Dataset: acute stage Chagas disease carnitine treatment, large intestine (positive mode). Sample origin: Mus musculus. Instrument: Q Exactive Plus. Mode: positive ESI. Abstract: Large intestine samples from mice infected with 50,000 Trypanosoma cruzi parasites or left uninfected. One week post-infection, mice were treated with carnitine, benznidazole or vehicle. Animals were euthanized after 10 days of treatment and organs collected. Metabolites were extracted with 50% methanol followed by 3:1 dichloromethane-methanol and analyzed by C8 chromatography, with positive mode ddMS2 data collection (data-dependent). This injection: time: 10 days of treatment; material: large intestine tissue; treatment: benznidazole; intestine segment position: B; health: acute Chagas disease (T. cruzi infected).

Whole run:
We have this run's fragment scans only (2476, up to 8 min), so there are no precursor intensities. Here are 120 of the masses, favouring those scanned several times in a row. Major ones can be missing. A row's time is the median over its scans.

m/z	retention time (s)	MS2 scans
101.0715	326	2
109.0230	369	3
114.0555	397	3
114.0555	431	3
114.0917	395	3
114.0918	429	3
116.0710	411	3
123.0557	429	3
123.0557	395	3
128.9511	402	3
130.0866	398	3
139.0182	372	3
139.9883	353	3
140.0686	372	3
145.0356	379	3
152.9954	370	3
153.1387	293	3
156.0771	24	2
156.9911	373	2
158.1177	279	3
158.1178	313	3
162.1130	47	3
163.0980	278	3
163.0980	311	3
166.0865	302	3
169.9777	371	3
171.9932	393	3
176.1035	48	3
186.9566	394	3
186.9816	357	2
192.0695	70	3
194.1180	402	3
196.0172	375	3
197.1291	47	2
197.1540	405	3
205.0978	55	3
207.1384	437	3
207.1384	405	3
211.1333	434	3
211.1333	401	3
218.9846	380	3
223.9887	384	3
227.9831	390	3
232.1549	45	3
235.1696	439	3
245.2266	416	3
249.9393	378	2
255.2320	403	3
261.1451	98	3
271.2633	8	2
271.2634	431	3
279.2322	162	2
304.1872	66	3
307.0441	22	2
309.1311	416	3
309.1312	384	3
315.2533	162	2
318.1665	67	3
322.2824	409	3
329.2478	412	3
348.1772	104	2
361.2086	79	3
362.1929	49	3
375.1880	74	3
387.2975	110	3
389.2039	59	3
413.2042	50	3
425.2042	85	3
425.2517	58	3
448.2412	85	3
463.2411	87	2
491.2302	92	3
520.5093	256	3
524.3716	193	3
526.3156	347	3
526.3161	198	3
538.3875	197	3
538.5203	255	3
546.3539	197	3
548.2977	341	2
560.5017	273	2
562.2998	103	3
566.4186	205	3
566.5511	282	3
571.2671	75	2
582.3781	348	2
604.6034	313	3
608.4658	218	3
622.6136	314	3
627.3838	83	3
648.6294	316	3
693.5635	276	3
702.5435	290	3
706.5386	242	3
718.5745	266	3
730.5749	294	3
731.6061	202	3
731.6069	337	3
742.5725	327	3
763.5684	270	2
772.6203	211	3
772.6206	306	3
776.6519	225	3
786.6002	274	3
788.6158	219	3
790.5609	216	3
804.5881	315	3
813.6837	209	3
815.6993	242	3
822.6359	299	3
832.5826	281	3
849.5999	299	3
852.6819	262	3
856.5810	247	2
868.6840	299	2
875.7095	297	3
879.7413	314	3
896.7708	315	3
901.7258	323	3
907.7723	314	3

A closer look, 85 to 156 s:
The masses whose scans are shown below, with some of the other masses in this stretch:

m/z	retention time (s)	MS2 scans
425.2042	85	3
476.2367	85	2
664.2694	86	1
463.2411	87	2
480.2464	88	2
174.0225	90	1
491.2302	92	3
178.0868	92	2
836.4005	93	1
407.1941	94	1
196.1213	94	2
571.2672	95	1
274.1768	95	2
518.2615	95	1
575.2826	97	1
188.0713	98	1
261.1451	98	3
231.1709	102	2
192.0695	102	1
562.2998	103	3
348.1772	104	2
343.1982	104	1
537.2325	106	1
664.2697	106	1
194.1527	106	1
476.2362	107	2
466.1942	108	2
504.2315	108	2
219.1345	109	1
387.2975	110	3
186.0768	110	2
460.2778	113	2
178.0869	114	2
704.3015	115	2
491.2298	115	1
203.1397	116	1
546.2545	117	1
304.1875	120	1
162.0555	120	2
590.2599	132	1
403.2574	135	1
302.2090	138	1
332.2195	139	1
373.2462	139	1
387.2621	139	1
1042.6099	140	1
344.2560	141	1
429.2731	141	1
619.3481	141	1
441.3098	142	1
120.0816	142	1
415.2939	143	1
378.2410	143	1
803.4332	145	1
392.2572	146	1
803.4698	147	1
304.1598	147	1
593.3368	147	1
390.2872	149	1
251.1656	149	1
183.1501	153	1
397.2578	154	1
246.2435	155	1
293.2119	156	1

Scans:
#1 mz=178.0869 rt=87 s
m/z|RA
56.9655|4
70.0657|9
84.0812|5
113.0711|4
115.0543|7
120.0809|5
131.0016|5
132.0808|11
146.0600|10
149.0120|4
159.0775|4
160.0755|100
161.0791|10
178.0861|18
Ion formula C10H12NO2+; adduct and structure open. Class: Indoles and derivatives.
Peak assignments: 70.0657 C4H8N+ | 115.0543 C9H7+ | 120.0809 C8H10N+ | 132.0808 C9H10N+ | 146.0600 C9H8NO+ | 160.0755 C10H10NO+ | 178.0861 C10H12NO2+ precursor

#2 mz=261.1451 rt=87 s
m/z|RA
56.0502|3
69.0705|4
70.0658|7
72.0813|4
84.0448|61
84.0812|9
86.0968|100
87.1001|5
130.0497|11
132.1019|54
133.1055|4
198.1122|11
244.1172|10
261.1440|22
gamma-Glutamylleucine, C11H20N2O5, [M+H]+, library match (level 2). SMILES CC(C)CC(N=C(O)CCC(N)C(=O)O)C(=O)O No standard was run, so an isomer is possible. Class: Carboxylic acids and derivatives.
Peak assignments: 56.0502 C3H6N+ | 84.0448 C4H6NO+ | 86.0968 C5H12N+ | 130.0497 C5H8NO3+ | 132.1019 C6H14NO2+ | 198.1122 C10H16NO3+ | 261.1440 C11H21N2O5+ precursor

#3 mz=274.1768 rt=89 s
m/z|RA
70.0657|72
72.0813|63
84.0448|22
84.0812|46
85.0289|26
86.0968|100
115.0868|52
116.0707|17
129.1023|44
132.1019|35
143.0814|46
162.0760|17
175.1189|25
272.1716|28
Likely formula C12H23N3O4 ([M+H]+, ion C12H24N3O4+).
Peak assignments: 70.0657 C4H8N+ | 72.0813 C4H10N+ | 84.0448 C4H6NO+ | 84.0812 C5H10N+ | 85.0289 C4H5O2+ | 86.0968 C5H12N+ | 115.0868 C5H11N2O+ | 116.0707 C5H10NO2+ | 129.1023 C6H13N2O+ | 132.1019 C6H14NO2+ | 143.0814 C6H11N2O2+ | 162.0760 C6H12NO4+

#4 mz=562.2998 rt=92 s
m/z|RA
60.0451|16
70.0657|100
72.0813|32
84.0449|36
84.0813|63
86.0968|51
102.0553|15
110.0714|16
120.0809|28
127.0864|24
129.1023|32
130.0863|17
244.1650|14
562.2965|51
Fragments with one fitting formula: 120.0809 C8H10N+, 110.0714 C5H8N3+, 102.0553 C4H8NO2+, 86.0968 C5H12N+, 84.0813 C5H10N+, 84.0449 C4H6NO+, 72.0813 C4H10N+, 70.0657 C4H8N+, 60.0451 C2H6NO+. Possible markers: 120.0809 (phenylalanine immonium), 110.0714 (histidine immonium), 86.0968 (leucine or isoleucine immonium).

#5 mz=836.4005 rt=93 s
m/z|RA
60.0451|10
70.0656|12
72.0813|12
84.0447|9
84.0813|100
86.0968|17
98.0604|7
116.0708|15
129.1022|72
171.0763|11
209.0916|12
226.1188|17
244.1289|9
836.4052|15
Fragments with one fitting formula: 171.0763 C7H11N2O3+, 116.0708 C5H10NO2+, 98.0604 C5H8NO+, 86.0968 C5H12N+, 84.0813 C5H10N+, 84.0447 C4H6NO+, 72.0813 C4H10N+, 70.0656 C4H8N+, 60.0451 C2H6NO+. Possible markers: 86.0968 (leucine or isoleucine immonium), 84.0813 (lysine or pipecolate immonium).

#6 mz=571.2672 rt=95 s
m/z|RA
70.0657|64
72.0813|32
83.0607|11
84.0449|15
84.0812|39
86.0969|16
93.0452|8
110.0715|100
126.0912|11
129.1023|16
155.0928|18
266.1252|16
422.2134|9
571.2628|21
Tentatively CSCCC(NC(=O)C(NC(=O)CNC(=O)C(CCC(N)=O)NC(=O)C(N)Cc1cnc[nH]1)C(C)C)C(=O)O or a related isomer (C23H38N8O7S, [M+H]+). Class: Polypeptides.
Peak assignments: 70.0657 C4H8N+ | 72.0813 C4H10N+ | 83.0607 C4H7N2+ | 84.0449 C4H6NO+ | 84.0812 C5H10N+ | 86.0969 C5H12N+ | 93.0452 C5H5N2+ | 110.0715 C5H8N3+ | 126.0912 C7H12NO+ | 129.1023 C6H13N2O+ | 155.0928 C6H11N4O+ | 571.2628 C23H39N8O7S+ precursor

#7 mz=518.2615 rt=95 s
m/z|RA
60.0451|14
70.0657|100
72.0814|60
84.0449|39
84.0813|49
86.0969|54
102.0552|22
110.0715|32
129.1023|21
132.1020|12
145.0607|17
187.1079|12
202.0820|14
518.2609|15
Best ion formula, uncertain: C24H40NO11+. The call may need more than this one scan.

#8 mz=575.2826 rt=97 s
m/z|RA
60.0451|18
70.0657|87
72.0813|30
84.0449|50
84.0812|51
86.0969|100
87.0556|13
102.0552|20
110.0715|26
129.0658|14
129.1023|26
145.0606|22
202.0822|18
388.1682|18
Best ion formula, uncertain: C27H39N6O8+. The call may need more than this one scan.
Structure candidates for C27H38N6O8 [M+H]+, most likely first: O=C1CCC(C(=O)NCC(=O)N2CCCC2C(=O)N2CCCC2C(=O)N2CCCC2C(=O)N2CCCC2C(=O)O)N1 (in silico) (0.12) | none of these (0.88)
Peak assignments: 60.0451 C2H6NO+ | 70.0657 C4H8N+ | 72.0813 C4H10N+ | 84.0449 C4H6NO+ | 84.0812 C5H10N+ | 86.0969 C5H12N+ | 87.0556 C3H7N2O+ | 102.0552 C4H8NO2+ | 110.0715 C5H8N3+ | 129.0658 C5H9N2O2+ | 129.1023 C6H13N2O+ | 145.0606 C5H9N2O3+ | 202.0822 C7H12N3O4+

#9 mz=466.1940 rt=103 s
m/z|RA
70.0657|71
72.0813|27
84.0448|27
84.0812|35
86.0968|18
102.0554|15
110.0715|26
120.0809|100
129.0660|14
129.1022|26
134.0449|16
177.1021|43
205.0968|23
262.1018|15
Formula candidates: C20H28N5O8+ 0.09. Fragments with one fitting formula: 129.0660 C5H9N2O2+, 120.0809 C8H10N+, 110.0715 C5H8N3+, 102.0554 C4H8NO2+, 86.0968 C5H12N+, 84.0812 C5H10N+, 84.0448 C4H6NO+, 72.0813 C4H10N+, 70.0657 C4H8N+. Possible markers: 120.0809 (phenylalanine immonium), 110.0715 (histidine immonium), 86.0968 (leucine or isoleucine immonium).

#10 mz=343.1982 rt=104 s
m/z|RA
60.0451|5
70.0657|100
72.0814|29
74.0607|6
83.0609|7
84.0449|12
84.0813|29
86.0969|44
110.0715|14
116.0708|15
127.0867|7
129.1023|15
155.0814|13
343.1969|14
Tentatively Leu-Asn-Pro, CC(C)CC(N)C(=O)NC(CC(N)=O)C(=O)N1CCCC1C(=O)O or a related isomer (C15H26N4O5, [M+H]+).
Structure candidates for C15H26N4O5 [M+H]+, most likely first: Leu-Asn-Pro, CC(C)CC(N)C(=O)NC(CC(N)=O)C(=O)N1CCCC1C(=O)O (0.05) | Gln-Val-Pro, CC(C)C(NC(=O)C(N)CCC(N)=O)C(=O)N1CCCC1C(=O)O (0.04) | Asn-Ile-Pro, CCC(C)C(NC(=O)C(N)CC(N)=O)C(=O)N1CCCC1C(=O)O (0.04) | none of these (0.87)
Peak assignments: 60.0451 C2H6NO+ | 70.0657 C4H8N+ | 72.0814 C4H10N+ | 74.0607 C3H8NO+ | 83.0609 C4H7N2+ | 84.0449 C4H6NO+ | 84.0813 C5H10N+ | 86.0969 C5H12N+ | 110.0715 C5H8N3+ | 116.0708 C5H10NO2+ | 127.0867 C6H11N2O+ | 129.1023 C6H13N2O+ | 155.0814 C7H11N2O2+ | 343.1969 C15H27N4O5+ precursor

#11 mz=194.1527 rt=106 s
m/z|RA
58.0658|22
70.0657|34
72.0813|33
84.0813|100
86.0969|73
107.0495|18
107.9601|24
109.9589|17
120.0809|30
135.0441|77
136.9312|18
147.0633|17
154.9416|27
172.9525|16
Fragments with one fitting formula: 120.0809 C8H10N+, 107.0495 C7H7O+, 86.0969 C5H12N+, 84.0813 C5H10N+, 72.0813 C4H10N+, 70.0657 C4H8N+, 58.0658 C3H8N+. Possible markers: 120.0809 (phenylalanine immonium), 86.0969 (leucine or isoleucine immonium), 84.0813 (lysine or pipecolate immonium).

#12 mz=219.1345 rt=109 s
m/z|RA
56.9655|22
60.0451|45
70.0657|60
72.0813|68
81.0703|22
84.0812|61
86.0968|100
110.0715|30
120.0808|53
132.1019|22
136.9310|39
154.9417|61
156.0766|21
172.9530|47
Best ion formula, uncertain: C9H19N2O4+. Class: Carboxylic acids and derivatives.
Peak assignments: 60.0451 C2H6NO+ | 70.0657 C4H8N+ | 72.0813 C4H10N+ | 81.0703 C6H9+ | 84.0812 C5H10N+ | 86.0968 C5H12N+ | 120.0808 C8H10N+ | 132.1019 C6H14NO2+

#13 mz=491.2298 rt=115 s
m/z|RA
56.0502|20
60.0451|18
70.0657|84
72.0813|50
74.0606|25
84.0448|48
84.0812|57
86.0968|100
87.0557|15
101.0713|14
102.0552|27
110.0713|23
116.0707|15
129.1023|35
Formula candidates: C27H31N4O5+ 0.09. Fragments with one fitting formula: 116.0707 C5H10NO2+, 110.0713 C5H8N3+, 102.0552 C4H8NO2+, 101.0713 C4H9N2O+, 87.0557 C3H7N2O+, 86.0968 C5H12N+, 84.0812 C5H10N+, 84.0448 C4H6NO+, 74.0606 C3H8NO+, 72.0813 C4H10N+, 70.0657 C4H8N+, 60.0451 C2H6NO+, 56.0502 C3H6N+. Possible markers: 110.0713 (histidine immonium), 86.0968 (leucine or isoleucine immonium), 84.0812 (lysine or pipecolate immonium).

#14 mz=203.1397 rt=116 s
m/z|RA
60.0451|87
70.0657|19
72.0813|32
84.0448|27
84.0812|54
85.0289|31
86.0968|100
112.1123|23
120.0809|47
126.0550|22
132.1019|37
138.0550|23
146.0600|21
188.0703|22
Likely formula C9H18N2O3 ([M+H]+, ion C9H19N2O3+). Class: Carboxylic acids and derivatives.
Peak assignments: 60.0451 C2H6NO+ | 70.0657 C4H8N+ | 72.0813 C4H10N+ | 84.0448 C4H6NO+ | 84.0812 C5H10N+ | 85.0289 C4H5O2+ | 86.0968 C5H12N+ | 112.1123 C7H14N+ | 120.0809 C8H10N+ | 126.0550 C6H8NO2+ | 132.1019 C6H14NO2+

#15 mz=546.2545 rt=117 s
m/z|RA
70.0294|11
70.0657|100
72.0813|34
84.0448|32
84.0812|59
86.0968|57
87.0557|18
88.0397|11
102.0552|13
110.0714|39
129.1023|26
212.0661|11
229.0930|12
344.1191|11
Fragments with one fitting formula: 110.0714 C5H8N3+, 102.0552 C4H8NO2+, 88.0397 C3H6NO2+, 87.0557 C3H7N2O+, 86.0968 C5H12N+, 84.0812 C5H10N+, 84.0448 C4H6NO+, 72.0813 C4H10N+, 70.0657 C4H8N+, 70.0294 C3H4NO+. Possible markers: 110.0714 (histidine immonium), 84.0812 (lysine or pipecolate immonium), 84.0448 (glutamate or glutamine fragment).

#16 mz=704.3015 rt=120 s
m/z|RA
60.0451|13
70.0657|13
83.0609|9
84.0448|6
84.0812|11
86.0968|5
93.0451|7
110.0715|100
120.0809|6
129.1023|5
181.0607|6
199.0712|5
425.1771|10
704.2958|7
Fragments with one fitting formula: 120.0809 C8H10N+, 110.0715 C5H8N3+, 93.0451 C5H5N2+, 86.0968 C5H12N+, 84.0812 C5H10N+, 84.0448 C4H6NO+, 83.0609 C4H7N2+, 70.0657 C4H8N+, 60.0451 C2H6NO+. Possible markers: 110.0715 (histidine immonium).

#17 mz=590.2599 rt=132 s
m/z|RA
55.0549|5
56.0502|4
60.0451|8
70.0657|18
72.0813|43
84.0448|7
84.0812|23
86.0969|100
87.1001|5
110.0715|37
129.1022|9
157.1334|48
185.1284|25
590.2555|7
Likely formula C26H35N7O9 ([M+H]+, ion C26H36N7O9+). This scan alone may not settle the call.
Peak assignments: 55.0549 C4H7+ | 56.0502 C3H6N+ | 60.0451 C2H6NO+ | 70.0657 C4H8N+ | 72.0813 C4H10N+ | 84.0448 C4H6NO+ | 84.0812 C5H10N+ | 86.0969 C5H12N+ | 110.0715 C5H8N3+ | 129.1022 C6H13N2O+ | 157.1334 C8H17N2O+ | 185.1284 C9H17N2O2+ | 590.2555 C26H36N7O9+ precursor

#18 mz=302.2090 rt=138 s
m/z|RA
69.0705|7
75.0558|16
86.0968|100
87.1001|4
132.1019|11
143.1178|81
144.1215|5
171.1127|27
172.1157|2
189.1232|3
Likely formula C14H27N3O4 ([M+H]+, ion C14H28N3O4+).
Structure candidates for C14H27N3O4 [M+H]+, most likely first: Gly-Ile-Ile, CCC(C)C(NC(=O)C(NC(=O)CN)C(C)CC)C(=O)O (0.17) | Gly-Leu-Ile, CCC(C)C(NC(=O)C(CC(C)C)NC(=O)CN)C(=O)O (0.05) | Gly-Ile-Leu, CCC(C)C(NC(=O)CN)C(=O)NC(CC(C)C)C(=O)O (0.04) | none of these (0.74)
Peak assignments: 69.0705 C5H9+ | 75.0558 C2H7N2O+ | 86.0968 C5H12N+ | 132.1019 C6H14NO2+ | 143.1178 C7H15N2O+ | 171.1127 C8H15N2O2+

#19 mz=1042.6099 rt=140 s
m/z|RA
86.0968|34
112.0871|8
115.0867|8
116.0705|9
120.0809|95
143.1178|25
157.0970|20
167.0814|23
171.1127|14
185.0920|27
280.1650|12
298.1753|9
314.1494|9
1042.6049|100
Fragments with one fitting formula: 120.0809 C8H10N+, 116.0705 C5H10NO2+, 115.0867 C5H11N2O+, 112.0871 C5H10N3+, 86.0968 C5H12N+. Possible markers: 120.0809 (phenylalanine immonium), 86.0968 (leucine or isoleucine immonium).

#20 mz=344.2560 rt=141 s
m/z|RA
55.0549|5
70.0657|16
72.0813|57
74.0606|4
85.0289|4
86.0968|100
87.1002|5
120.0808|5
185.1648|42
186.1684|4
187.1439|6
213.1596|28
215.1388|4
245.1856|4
Likely formula C17H33N3O4 ([M+H]+, ion C17H34N3O4+). Class: Polypeptides.
Structure candidates for C17H33N3O4 [M+H]+, most likely first: Val-Ile-Ile, CCC(C)C(NC(=O)C(NC(=O)C(N)C(C)C)C(C)CC)C(=O)O (0.06) | Val-Ile-Leu, CCC(C)C(NC(=O)C(N)C(C)C)C(=O)NC(CC(C)C)C(=O)O (0.04) | Val-Leu-Ile, CCC(C)C(NC(=O)C(CC(C)C)NC(=O)C(N)C(C)C)C(=O)O (0.03) | none of these (0.87)
Peak assignments: 55.0549 C4H7+ | 70.0657 C4H8N+ | 72.0813 C4H10N+ | 74.0606 C3H8NO+ | 86.0968 C5H12N+ | 120.0808 C8H10N+ | 185.1648 C10H21N2O+ | 187.1439 C9H19N2O2+ | 213.1596 C11H21N2O2+ | 215.1388 C10H19N2O3+ | 245.1856 C12H25N2O3+

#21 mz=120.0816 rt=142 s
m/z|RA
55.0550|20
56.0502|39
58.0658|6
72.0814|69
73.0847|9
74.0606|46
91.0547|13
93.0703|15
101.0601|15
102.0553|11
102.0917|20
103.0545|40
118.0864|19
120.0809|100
Ion formula C8H10N+; adduct and structure open.

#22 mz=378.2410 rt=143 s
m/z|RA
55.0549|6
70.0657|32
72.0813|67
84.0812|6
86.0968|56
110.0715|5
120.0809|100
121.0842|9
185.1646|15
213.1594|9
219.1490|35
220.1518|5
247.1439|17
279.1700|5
Tentatively Phe-Leu-Val, CC(C)CC(NC(=O)C(N)Cc1ccccc1)C(=O)NC(C(=O)O)C(C)C or a related isomer (C20H31N3O4, [M+H]+). Class: Polypeptides.
Peak assignments: 55.0549 C4H7+ | 70.0657 C4H8N+ | 72.0813 C4H10N+ | 84.0812 C5H10N+ | 86.0968 C5H12N+ | 110.0715 C5H8N3+ | 120.0809 C8H10N+ | 185.1646 C10H21N2O+ | 213.1594 C11H21N2O2+ | 219.1490 C13H19N2O+ | 247.1439 C14H19N2O2+ | 279.1700 C15H23N2O3+

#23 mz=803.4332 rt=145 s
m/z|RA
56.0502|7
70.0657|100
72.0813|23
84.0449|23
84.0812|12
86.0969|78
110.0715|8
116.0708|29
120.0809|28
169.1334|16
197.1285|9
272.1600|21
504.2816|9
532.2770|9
Fragments with one fitting formula: 120.0809 C8H10N+, 116.0708 C5H10NO2+, 110.0715 C5H8N3+, 86.0969 C5H12N+, 84.0812 C5H10N+, 84.0449 C4H6NO+, 72.0813 C4H10N+, 70.0657 C4H8N+, 56.0502 C3H6N+. Possible markers: 120.0809 (phenylalanine immonium), 86.0969 (leucine or isoleucine immonium), 84.0449 (glutamate or glutamine fragment).

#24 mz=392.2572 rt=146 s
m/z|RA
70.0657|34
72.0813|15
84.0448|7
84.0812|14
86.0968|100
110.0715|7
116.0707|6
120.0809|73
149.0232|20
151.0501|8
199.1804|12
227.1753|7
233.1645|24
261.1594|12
Likely formula C21H33N3O4 ([M+H]+, ion C21H34N3O4+).
Structure candidates for C21H33N3O4 [M+H]+, most likely first: Ile-Phe-Ile, CCC(C)C(N)C(=O)NC(Cc1ccccc1)C(=O)NC(C(=O)O)C(C)CC (0.09) | Leu-Phe-Ile, CCC(C)C(NC(=O)C(Cc1ccccc1)NC(=O)C(N)CC(C)C)C(=O)O (0.07) | Leu-Phe-Leu, CC(C)CC(N)C(=O)NC(Cc1ccccc1)C(=O)NC(CC(C)C)C(=O)O (0.05) | Ile-Phe-Leu, CCC(C)C(N)C(=O)NC(Cc1ccccc1)C(=O)NC(CC(C)C)C(=O)O (0.03) | none of these (0.76)
Peak assignments: 70.0657 C4H8N+ | 72.0813 C4H10N+ | 84.0448 C4H6NO+ | 84.0812 C5H10N+ | 86.0968 C5H12N+ | 110.0715 C5H8N3+ | 116.0707 C5H10NO2+ | 120.0809 C8H10N+ | 149.0232 C8H5O3+ | 151.0501 C7H7N2O2+ | 199.1804 C11H23N2O+ | 227.1753 C12H23N2O2+ | 233.1645 C14H21N2O+ | 261.1594 C15H21N2O2+

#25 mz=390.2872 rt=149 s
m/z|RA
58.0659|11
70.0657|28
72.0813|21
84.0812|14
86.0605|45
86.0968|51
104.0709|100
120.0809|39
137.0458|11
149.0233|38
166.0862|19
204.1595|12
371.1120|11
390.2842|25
Formula candidates: C20H40NO6+ 0.32. Fragments with one fitting formula: 120.0809 C8H10N+, 104.0709 C4H10NO2+, 86.0968 C5H12N+, 86.0605 C4H8NO+, 84.0812 C5H10N+, 72.0813 C4H10N+, 70.0657 C4H8N+, 58.0659 C3H8N+. Possible markers: 120.0809 (phenylalanine immonium), 86.0968 (leucine or isoleucine immonium), 70.0657 (proline immonium).

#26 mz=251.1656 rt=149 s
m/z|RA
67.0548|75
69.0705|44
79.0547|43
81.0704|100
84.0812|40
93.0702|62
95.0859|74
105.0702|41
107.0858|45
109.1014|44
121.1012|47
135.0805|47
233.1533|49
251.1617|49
Fragments with one fitting formula: 121.1012 C9H13+, 109.1014 C8H13+, 107.0858 C8H11+, 105.0702 C8H9+, 95.0859 C7H11+, 93.0702 C7H9+, 84.0812 C5H10N+, 81.0704 C6H9+, 79.0547 C6H7+, 69.0705 C5H9+, 67.0548 C5H7+. Possible markers: 84.0812 (lysine or pipecolate immonium).

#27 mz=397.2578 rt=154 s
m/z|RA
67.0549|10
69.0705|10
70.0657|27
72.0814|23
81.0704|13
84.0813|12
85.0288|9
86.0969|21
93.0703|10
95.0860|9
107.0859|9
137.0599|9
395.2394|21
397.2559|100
Fragments with one fitting formula: 107.0859 C8H11+, 95.0860 C7H11+, 93.0703 C7H9+, 86.0969 C5H12N+, 85.0288 C4H5O2+, 84.0813 C5H10N+, 81.0704 C6H9+, 72.0814 C4H10N+, 70.0657 C4H8N+, 69.0705 C5H9+, 67.0549 C5H7+. Possible markers: 86.0969 (leucine or isoleucine immonium), 84.0813 (lysine or pipecolate immonium), 70.0657 (proline immonium).

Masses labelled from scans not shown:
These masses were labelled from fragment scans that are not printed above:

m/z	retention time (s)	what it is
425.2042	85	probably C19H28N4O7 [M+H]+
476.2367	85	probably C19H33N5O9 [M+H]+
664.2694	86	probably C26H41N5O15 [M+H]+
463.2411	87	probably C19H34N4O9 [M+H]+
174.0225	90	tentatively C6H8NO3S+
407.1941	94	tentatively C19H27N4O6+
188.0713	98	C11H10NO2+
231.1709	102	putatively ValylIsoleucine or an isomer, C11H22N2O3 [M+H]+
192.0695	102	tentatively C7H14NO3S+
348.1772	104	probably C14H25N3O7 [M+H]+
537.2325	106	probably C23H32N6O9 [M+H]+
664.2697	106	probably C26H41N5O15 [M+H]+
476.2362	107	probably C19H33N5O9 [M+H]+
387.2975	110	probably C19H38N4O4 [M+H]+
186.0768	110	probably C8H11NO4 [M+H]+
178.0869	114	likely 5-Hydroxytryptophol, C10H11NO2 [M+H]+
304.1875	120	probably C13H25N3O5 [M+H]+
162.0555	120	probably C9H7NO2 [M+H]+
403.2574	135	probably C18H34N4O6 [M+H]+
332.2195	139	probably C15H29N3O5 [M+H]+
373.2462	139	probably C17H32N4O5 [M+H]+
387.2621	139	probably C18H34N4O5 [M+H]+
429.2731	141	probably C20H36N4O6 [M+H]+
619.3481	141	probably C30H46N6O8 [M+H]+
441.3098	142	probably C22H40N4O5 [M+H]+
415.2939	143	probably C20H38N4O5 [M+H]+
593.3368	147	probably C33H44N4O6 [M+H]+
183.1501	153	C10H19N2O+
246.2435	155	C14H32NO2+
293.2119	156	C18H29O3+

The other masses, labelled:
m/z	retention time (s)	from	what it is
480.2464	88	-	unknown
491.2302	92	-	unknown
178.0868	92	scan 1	C10H12NO2+
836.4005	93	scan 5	unknown
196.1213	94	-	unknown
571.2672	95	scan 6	tentatively CSCCC(NC(=O)C(NC(=O)CNC(=O)C(CCC(N)=O)NC(=O)C(N)Cc1cnc[nH]1)C(C)C)C(=O)O or an isomer, C23H38N8O7S [M+H]+
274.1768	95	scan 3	probably C12H23N3O4 [M+H]+
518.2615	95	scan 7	tentatively C24H40NO11+
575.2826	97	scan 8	tentatively C27H39N6O8+
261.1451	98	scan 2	putatively gamma-Glutamylleucine or an isomer, C11H20N2O5 [M+H]+
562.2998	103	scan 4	unknown
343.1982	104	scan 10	tentatively Leu-Asn-Pro or an isomer, C15H26N4O5 [M+H]+
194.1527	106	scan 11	unknown
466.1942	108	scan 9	unknown
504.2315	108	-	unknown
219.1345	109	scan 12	tentatively C9H19N2O4+
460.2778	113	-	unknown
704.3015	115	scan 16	unknown
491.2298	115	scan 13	unknown
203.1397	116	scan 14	probably C9H18N2O3 [M+H]+
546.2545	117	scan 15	unknown
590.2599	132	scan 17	probably C26H35N7O9 [M+H]+
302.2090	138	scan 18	probably C14H27N3O4 [M+H]+
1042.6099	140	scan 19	unknown
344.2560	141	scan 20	probably C17H33N3O4 [M+H]+
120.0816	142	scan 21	probably C8H10N+
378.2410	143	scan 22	tentatively Phe-Leu-Val or an isomer, C20H31N3O4 [M+H]+
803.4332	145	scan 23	unknown
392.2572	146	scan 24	probably C21H33N3O4 [M+H]+
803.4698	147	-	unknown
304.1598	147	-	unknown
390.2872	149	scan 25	unknown
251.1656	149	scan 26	unknown
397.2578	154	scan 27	unknown